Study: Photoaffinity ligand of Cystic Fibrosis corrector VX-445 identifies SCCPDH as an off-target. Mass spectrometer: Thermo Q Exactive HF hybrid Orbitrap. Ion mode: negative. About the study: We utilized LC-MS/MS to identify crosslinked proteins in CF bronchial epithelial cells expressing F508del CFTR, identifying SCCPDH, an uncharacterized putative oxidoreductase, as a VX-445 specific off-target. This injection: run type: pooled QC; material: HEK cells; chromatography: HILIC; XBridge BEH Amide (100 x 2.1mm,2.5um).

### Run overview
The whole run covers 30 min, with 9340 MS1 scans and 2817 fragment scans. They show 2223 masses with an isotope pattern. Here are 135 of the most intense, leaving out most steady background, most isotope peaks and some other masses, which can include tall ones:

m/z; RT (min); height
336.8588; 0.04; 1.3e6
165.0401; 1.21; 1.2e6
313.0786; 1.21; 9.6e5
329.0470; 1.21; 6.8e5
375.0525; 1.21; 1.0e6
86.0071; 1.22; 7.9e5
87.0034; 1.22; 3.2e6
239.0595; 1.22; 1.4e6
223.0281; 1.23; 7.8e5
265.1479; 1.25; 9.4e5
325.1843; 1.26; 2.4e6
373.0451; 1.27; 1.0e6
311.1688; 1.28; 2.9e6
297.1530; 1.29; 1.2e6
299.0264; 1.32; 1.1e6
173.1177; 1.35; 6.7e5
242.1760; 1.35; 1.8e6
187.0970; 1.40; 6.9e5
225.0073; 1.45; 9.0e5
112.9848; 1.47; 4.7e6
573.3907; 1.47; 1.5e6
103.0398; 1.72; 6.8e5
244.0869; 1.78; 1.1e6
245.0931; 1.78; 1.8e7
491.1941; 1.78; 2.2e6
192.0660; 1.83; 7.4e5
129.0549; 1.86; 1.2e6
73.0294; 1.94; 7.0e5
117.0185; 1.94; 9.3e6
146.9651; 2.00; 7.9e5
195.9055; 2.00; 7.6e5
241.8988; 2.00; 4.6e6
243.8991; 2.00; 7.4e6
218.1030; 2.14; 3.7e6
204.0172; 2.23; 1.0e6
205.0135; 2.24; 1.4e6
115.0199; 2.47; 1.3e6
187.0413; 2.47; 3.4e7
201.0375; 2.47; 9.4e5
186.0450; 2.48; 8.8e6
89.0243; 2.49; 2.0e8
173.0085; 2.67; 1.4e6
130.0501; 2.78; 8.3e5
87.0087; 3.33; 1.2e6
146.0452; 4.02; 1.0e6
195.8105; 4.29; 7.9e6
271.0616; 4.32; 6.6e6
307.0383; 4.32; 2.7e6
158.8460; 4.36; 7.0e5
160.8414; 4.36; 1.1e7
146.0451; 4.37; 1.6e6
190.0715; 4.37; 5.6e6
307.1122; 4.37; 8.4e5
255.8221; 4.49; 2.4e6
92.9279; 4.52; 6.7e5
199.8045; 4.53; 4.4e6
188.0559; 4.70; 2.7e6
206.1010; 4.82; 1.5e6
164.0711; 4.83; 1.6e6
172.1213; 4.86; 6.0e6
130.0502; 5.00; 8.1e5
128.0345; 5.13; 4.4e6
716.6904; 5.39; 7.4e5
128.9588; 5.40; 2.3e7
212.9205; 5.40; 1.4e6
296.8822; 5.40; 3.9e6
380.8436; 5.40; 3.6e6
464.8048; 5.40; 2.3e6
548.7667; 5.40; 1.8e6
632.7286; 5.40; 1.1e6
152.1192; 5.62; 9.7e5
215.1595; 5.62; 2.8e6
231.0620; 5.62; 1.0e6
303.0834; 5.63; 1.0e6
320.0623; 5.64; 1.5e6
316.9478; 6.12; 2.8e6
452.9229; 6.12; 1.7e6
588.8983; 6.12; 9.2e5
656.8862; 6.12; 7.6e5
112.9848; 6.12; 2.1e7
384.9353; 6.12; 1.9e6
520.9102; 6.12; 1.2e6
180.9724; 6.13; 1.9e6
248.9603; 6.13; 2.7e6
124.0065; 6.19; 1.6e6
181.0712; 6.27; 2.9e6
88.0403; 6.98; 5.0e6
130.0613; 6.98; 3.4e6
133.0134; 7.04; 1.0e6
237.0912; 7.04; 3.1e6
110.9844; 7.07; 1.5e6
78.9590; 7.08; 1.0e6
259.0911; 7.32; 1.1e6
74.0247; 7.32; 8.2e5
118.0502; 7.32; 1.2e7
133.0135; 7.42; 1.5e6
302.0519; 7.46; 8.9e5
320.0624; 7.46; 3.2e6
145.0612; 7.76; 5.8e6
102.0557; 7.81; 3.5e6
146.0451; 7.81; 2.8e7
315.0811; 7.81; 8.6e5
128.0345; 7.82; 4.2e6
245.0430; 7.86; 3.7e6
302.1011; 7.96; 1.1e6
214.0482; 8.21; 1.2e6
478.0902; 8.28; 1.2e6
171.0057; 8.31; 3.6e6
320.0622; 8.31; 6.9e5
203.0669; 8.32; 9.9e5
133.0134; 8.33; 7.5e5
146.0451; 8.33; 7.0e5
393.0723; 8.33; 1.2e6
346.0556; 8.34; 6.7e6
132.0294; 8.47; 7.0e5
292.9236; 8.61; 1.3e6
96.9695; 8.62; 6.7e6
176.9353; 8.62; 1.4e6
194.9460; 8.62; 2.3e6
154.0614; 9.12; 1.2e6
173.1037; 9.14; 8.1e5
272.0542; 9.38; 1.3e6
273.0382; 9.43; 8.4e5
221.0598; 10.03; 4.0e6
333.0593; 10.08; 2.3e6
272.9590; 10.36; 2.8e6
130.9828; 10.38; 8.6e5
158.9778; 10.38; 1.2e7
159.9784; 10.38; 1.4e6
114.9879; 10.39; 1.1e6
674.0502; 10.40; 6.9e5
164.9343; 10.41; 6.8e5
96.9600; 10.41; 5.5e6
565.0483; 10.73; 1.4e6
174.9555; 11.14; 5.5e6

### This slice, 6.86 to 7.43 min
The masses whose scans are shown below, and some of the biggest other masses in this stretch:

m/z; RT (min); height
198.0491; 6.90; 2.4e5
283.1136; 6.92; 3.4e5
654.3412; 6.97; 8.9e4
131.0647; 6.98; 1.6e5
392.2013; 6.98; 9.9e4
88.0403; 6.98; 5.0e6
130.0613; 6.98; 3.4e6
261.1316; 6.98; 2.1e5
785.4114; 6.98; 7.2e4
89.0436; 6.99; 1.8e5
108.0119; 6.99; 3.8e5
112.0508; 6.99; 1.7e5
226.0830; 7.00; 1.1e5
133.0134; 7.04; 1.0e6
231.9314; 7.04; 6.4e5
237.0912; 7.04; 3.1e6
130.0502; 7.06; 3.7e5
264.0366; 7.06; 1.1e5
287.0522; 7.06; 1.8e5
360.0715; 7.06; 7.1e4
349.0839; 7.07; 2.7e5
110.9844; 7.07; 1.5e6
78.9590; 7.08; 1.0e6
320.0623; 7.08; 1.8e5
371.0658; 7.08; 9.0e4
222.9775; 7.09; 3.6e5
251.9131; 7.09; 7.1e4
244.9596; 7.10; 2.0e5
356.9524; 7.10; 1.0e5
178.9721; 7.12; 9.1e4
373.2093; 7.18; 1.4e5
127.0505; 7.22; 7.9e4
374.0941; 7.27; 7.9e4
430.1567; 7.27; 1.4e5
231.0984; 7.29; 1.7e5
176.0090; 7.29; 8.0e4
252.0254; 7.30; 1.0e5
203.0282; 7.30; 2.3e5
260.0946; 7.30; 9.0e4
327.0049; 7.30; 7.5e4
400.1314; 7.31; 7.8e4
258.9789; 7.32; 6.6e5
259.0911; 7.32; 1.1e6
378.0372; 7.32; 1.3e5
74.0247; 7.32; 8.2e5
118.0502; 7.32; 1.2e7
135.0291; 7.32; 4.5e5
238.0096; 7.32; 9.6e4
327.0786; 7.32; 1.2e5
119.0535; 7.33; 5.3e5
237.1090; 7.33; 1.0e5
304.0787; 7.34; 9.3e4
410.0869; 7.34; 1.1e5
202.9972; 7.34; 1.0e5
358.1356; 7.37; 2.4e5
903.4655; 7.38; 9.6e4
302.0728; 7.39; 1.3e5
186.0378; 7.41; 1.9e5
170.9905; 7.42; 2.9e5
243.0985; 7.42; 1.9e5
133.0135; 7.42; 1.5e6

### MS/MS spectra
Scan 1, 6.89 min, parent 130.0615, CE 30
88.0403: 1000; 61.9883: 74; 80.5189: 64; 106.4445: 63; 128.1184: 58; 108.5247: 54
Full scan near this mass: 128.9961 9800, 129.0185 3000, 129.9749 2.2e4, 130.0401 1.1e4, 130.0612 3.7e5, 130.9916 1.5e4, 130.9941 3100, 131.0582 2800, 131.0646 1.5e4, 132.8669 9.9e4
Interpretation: Likely formula C4H9N3O2 ([M-H]-, ion C4H8N3O2-). (p = 0.98).
Candidates for C4H9N3O2 [M-H]-, with the chance of each: Creatine, CN(CC(=O)O)C(=N)N, p=0.24 | 2-carbamimidamidopropanoic acid, CC(NC(=N)N)C(=O)O, p=0.12 | other, p=0.64
Peak formulas, by exact mass: 88.0403 C3H6NO2- (loss of CH2N2)

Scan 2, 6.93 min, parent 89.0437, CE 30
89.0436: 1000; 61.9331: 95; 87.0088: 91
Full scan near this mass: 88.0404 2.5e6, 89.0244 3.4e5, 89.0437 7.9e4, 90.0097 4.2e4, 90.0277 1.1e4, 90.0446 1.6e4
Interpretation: Ion formula probably C3H6NO2-. What was isolated is the M+1 isotope of that ion. The spectrum may be mixed.

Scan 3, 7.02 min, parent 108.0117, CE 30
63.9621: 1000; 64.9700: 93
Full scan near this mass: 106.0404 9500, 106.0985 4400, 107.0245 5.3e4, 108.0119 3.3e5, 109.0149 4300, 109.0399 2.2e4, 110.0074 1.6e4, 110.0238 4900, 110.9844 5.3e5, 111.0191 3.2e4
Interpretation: Likely formula C2H7NO2S ([M-H]-, ion C2H6NO2S-). A better scan would help confirm this. (p = 0.89).
Candidates for C2H7NO2S [M-H]-, with the chance of each: Hypotaurine, NCCS(=O)O, p=0.36 | N-methylmethanesulfonamide, CNS(C)(=O)=O, p=0.05 | other, p=0.59
Peak formulas, by exact mass: 64.9700 HO2S- (loss of C2H5N)

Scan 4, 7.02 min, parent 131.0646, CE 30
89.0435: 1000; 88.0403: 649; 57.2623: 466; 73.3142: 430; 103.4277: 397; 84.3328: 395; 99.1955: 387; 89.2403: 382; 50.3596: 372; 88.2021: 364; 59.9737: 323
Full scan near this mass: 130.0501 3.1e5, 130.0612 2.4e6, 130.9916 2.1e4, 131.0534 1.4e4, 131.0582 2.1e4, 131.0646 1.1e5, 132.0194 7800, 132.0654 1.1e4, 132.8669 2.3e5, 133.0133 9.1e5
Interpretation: Ion formula probably C4H8N3O2-. What was isolated is the M+1 isotope of that ion.

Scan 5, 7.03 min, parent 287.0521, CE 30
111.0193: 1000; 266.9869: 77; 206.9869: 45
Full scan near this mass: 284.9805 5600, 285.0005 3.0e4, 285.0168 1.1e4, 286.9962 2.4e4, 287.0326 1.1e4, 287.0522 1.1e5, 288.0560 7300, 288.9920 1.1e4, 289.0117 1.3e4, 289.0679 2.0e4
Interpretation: Likely formula C10H12N2O8 ([M-H]-, ion C10H11N2O8-). (p = 0.84).
Candidates for C10H12N2O8 [M-H]-, with the chance of each: Orotidine, O=C(O)c1cc(=O)[nH]c(=O)n1C1OC(CO)C(O)C1O, p=0.19 | other, p=0.81
Peak formulas, by exact mass: 206.9869 C4H3N2O8- (loss of C6H8) | 111.0193 C4H3N2O2-

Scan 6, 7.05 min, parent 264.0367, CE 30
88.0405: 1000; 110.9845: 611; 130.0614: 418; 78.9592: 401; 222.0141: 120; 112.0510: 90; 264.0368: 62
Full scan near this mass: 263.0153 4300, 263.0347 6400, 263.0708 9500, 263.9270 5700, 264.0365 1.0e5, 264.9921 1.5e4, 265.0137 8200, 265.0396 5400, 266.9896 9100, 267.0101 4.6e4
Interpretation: Tentative formulas, best first: C7H11N3O6P- 0.09. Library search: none.

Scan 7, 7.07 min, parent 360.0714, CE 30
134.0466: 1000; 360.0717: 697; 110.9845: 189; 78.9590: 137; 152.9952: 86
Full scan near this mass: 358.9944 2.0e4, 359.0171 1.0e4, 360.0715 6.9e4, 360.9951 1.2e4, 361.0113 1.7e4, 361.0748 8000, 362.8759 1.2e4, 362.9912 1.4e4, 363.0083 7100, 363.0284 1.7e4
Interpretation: [M-H]- of C11H16N5O7P, probably COP(=O)(O)OCC1OC(n2cnc3c(N)ncnc32)C(O)C1O. (p = 0.72).
Candidates for C11H16N5O7P [M-H]-, with the chance of each: COP(=O)(O)OCC1OC(n2cnc3c(N)ncnc32)C(O)C1O, p=0.72 | COP(=O)(O)OC1C(CO)OC(n2cnc3c(N)ncnc32)C1O, p=0.03 | other, p=0.25
Peak formulas, by exact mass: 360.0717 precursor | 110.9845 CH4O4P- | 78.9590 O3P- metaphosphate

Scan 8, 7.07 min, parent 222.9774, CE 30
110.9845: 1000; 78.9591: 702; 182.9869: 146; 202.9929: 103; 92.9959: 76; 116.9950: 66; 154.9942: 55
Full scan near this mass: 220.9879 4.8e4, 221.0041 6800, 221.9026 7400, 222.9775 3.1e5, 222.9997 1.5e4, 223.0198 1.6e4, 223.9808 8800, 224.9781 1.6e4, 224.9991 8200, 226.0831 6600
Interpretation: Reads as inorganic or metal-containing ion. (p = 0.80)

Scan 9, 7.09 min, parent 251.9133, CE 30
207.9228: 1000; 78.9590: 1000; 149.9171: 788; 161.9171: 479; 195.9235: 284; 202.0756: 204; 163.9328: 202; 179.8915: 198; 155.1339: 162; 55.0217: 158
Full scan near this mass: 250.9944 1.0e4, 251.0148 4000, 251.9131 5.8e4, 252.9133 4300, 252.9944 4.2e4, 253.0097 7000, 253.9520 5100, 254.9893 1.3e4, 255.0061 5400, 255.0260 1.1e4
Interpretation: Reads as inorganic or metal-containing ion. (p = 0.80)

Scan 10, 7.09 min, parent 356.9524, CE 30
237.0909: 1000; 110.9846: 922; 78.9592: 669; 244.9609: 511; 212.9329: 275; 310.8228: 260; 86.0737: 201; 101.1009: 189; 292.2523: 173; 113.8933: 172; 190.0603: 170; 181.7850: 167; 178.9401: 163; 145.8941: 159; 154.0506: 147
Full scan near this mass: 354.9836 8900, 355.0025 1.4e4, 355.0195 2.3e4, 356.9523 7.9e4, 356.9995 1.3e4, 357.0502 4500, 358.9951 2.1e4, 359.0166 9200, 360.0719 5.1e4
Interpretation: Reads as inorganic or metal-containing ion. (p = 0.80)

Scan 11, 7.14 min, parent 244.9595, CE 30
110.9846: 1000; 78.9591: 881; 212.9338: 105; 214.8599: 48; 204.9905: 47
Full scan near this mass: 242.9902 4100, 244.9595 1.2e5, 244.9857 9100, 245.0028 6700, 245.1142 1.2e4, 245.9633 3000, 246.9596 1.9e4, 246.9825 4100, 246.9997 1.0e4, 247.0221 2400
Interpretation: Reads as inorganic or metal-containing ion. (p = 0.80)

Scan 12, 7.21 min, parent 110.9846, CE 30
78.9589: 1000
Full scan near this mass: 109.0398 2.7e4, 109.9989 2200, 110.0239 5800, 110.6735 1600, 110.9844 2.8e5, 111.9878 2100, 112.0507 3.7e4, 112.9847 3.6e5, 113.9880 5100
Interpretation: Likely formula CH5O4P ([M-H]-, ion CH4O4P-). A better scan would help confirm this. (p = 0.82).
Candidates for CH5O4P [M-H]-, with the chance of each: Methyl dihydrogen phosphate, COP(=O)(O)O, p=0.42 | (Hydroxymethyl)phosphonic acid, O=P(O)(O)CO, p=0.15 | other, p=0.43
Peak formulas, by exact mass: 78.9589 O3P- (loss of CH4O)

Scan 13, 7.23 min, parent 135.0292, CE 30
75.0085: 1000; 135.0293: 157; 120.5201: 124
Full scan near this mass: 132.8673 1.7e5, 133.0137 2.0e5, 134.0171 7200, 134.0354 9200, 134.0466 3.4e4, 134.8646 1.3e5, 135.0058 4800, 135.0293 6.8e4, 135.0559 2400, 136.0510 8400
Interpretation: The ion is C4H7O5-. (p = 0.98) Class: Organooxygen compounds. A better scan would help confirm this. The spectrum may be mixed.
Peak formulas, by exact mass: 135.0293 precursor | 75.0085 C2H3O3- (loss of C2H4O2)

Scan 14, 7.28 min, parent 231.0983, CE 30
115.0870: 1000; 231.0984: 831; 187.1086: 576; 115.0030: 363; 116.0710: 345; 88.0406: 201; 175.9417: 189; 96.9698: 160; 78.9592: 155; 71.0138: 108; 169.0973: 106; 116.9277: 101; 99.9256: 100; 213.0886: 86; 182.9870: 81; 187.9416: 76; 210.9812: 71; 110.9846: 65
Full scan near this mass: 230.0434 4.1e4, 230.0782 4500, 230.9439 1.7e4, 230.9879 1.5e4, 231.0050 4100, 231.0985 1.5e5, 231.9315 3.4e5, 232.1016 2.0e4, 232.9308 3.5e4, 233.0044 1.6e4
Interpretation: The ion is C9H15N2O5-. (p = 1.00).
Peak formulas, by exact mass: 231.0984 precursor | 213.0886 C9H13N2O4- (loss of H2O) | 187.1086 C8H15N2O3- (loss of CO2) | 169.0973 C8H13N2O2- (loss of CH2O3) | 116.0710 C5H10NO2- | 115.0870 C5H11N2O- | 115.0030 C4H3O4- | 88.0406 C3H6NO2- | 71.0138 C3H3O2-

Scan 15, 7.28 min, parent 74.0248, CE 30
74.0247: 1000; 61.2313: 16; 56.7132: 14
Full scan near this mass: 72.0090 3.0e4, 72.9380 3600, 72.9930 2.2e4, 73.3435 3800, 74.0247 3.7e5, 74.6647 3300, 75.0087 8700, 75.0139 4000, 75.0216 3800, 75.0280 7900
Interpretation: The ion is C2H4NO2-. Possibly formed in the source.

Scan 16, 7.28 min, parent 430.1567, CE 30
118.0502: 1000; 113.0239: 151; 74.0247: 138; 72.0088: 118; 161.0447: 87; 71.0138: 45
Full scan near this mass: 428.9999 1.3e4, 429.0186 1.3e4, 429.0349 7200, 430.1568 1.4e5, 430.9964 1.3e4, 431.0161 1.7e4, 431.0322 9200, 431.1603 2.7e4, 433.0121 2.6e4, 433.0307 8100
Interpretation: Ion formula probably C15H28NO13-. (p = 0.50).
Peak formulas, by exact mass: 161.0447 C6H9O5- | 118.0502 C4H8NO3- | 113.0239 C5H5O3- | 74.0247 C2H4NO2- | 72.0088 C2H2NO2- | 71.0138 C3H3O2-

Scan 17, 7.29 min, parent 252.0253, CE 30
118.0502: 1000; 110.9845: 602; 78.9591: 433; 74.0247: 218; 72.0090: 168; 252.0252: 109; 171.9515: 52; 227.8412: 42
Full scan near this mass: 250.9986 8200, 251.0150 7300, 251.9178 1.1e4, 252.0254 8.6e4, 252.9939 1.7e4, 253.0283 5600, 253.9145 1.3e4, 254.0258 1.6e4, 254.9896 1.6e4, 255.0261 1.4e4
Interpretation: Tentative formulas, best first: C7H11NO7P- 0.19. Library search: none.

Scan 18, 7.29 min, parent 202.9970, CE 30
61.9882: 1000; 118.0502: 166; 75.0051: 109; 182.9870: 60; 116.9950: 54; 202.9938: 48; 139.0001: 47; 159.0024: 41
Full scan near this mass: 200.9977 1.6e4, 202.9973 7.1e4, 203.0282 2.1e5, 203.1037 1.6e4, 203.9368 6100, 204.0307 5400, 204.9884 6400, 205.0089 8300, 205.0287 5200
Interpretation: Ion formula probably C5H3F4O4-. Much of the strong signal is not assigned to this ion. The spectrum may be mixed.

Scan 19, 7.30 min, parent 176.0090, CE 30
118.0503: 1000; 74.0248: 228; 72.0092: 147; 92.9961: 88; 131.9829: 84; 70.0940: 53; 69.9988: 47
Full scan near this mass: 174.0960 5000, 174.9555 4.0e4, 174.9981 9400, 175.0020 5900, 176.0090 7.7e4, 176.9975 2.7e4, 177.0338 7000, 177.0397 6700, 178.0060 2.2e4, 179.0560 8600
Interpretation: Formula: undetermined. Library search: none.

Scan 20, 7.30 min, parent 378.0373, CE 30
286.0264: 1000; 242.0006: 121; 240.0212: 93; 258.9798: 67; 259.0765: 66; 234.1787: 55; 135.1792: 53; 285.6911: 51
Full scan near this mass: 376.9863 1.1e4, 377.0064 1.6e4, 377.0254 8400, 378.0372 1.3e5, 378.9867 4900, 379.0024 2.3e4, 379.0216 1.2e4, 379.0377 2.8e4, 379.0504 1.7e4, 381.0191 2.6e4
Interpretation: The ion is best explained as C16H10F2N3O4S-.

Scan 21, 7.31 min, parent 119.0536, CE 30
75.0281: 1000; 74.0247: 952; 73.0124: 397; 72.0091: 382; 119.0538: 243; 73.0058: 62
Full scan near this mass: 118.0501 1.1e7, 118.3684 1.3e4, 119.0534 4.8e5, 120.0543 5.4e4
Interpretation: The ion is C4H8NO3-. What was isolated is the M+1 isotope of that ion.

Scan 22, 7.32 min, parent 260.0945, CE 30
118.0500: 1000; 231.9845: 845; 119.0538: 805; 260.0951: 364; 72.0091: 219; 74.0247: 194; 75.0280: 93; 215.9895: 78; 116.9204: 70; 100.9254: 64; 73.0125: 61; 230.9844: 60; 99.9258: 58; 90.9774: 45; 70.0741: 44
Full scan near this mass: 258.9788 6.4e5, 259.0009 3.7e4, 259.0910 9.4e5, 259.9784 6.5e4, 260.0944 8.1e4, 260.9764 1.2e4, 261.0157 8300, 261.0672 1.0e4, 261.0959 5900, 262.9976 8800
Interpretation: Formula: undetermined. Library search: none.

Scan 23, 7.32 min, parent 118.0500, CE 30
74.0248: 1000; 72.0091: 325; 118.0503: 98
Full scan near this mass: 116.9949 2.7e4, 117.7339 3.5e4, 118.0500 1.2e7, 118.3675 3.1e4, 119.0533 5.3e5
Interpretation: [M-H]- of C4H9NO3: threonine, CC(O)C(N)C(=O)O. (p = 0.93). Class: Carboxylic acids and derivatives.
Candidates for C4H9NO3 [M-H]-, with the chance of each: threonine, CC(O)C(N)C(=O)O, p=0.93 | other, p=0.07
Peak formulas, by exact mass: 118.0503 precursor | 74.0248 C2H4NO2- glycinate | 72.0091 C2H2NO2- (loss of C2H6O)

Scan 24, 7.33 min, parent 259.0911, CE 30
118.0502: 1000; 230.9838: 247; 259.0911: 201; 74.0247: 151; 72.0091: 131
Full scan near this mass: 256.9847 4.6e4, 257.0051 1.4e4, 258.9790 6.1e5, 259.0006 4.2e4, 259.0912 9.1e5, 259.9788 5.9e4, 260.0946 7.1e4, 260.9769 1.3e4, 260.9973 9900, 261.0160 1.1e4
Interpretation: Formula: undetermined. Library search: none.

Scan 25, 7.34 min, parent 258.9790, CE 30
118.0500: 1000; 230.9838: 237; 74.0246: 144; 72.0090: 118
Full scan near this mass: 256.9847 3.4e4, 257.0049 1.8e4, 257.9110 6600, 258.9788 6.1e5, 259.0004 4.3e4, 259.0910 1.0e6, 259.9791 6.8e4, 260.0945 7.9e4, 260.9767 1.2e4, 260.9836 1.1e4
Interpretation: Formula: undetermined. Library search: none. The spectrum may be mixed.

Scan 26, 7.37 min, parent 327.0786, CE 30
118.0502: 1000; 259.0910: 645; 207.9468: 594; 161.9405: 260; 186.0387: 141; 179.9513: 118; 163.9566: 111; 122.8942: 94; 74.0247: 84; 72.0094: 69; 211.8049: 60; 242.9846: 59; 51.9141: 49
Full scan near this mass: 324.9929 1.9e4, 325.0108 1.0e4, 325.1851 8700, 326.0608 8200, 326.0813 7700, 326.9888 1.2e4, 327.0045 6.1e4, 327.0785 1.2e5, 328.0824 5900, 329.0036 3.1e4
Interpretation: Formula: undetermined. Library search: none.

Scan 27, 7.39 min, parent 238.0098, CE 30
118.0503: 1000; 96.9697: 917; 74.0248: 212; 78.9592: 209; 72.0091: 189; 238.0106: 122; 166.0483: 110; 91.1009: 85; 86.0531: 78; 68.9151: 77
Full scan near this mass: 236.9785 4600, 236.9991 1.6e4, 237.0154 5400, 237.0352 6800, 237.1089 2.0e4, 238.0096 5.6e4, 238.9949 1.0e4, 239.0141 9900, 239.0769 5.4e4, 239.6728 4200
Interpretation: Tentative formulas, best first: C6H9NO7P- 0.17. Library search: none.

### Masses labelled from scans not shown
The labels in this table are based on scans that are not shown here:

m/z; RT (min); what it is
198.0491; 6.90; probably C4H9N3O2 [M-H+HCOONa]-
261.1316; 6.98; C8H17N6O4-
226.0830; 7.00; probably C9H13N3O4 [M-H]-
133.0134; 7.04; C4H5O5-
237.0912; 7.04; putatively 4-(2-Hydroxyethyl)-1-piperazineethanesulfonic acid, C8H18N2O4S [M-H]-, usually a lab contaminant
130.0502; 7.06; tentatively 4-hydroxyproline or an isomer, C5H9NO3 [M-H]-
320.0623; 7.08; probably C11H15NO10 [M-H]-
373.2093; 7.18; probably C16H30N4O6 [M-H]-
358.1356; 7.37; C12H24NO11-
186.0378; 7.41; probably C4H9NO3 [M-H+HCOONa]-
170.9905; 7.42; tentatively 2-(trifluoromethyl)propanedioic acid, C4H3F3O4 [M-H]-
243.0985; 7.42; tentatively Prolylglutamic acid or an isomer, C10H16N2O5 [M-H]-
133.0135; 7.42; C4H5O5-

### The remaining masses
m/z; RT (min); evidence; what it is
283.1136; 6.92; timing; probably [2M+Na-2H]- of the molecule that gives 198.0491 (C4H9N3O2)
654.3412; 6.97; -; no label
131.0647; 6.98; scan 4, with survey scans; probably an isotope peak of 130.0613
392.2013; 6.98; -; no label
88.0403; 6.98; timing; probably an in-source fragment of the molecule that gives 130.0613 (C4H9N3O2)
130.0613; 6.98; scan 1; probably C4H9N3O2 [M-H]-
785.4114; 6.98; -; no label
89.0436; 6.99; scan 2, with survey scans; probably an isotope peak of 88.0403
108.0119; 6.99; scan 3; probably C2H7NO2S [M-H]-
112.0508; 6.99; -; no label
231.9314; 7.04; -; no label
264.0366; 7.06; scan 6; no label
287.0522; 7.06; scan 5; probably C10H12N2O8 [M-H]-
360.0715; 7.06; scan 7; likely COP(=O)(O)OCC1OC(n2cnc3c(N)ncnc32)C(O)C1O, C11H16N5O7P [M-H]-
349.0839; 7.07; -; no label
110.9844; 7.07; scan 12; probably CH5O4P [M-H]-
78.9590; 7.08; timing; probably an in-source fragment of the molecule that gives 110.9844 (CH5O4P)
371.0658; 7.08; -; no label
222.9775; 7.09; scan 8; probably an inorganic or metal-containing ion
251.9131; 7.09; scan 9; probably an inorganic or metal-containing ion
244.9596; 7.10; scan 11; probably an inorganic or metal-containing ion
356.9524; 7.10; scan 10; probably an inorganic or metal-containing ion
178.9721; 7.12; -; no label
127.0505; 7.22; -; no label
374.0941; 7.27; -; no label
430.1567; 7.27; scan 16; tentatively C15H28NO13-
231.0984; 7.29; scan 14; C9H15N2O5-
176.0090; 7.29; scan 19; no label
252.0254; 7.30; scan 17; no label
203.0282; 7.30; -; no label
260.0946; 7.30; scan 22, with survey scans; probably an isotope peak of 259.0911
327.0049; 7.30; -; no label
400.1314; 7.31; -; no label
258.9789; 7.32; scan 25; no label
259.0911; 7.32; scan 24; no label
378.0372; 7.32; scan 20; C16H10F2N3O4S-
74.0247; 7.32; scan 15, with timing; C2H4NO2-, probably an in-source fragment of the molecule that gives 118.0502 (threonine)
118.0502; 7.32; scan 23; threonine, C4H9NO3 [M-H]-
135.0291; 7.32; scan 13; probably C4H7O5- (the spectrum may be mixed)
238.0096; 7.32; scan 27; no label
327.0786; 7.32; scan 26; no label
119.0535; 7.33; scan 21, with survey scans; probably an isotope peak of 118.0502
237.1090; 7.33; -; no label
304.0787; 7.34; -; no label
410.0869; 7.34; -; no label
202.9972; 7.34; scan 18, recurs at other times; tentatively C5H3F4O4- (the spectrum may be mixed) (perhaps background, or a peak's tail)
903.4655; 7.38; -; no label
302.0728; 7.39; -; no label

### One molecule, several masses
- At 6.90 min, 2 masses probably come from one molecule, C4H9N3O2: 198.0491 [M-H+HCOONa]- and 283.1136 [2M+Na-2H]-.
- At 6.98 min, 2 masses probably come from one molecule, C4H9N3O2: 130.0613 [M-H]- and 88.0403 fragment.
- At 7.07 min, 2 masses probably come from one molecule, CH5O4P: 110.9844 [M-H]- and 78.9590 fragment.
- At 7.32 min, 2 masses probably come from one molecule, threonine (C4H9NO3): 118.0502 [M-H]- and 74.0247 fragment.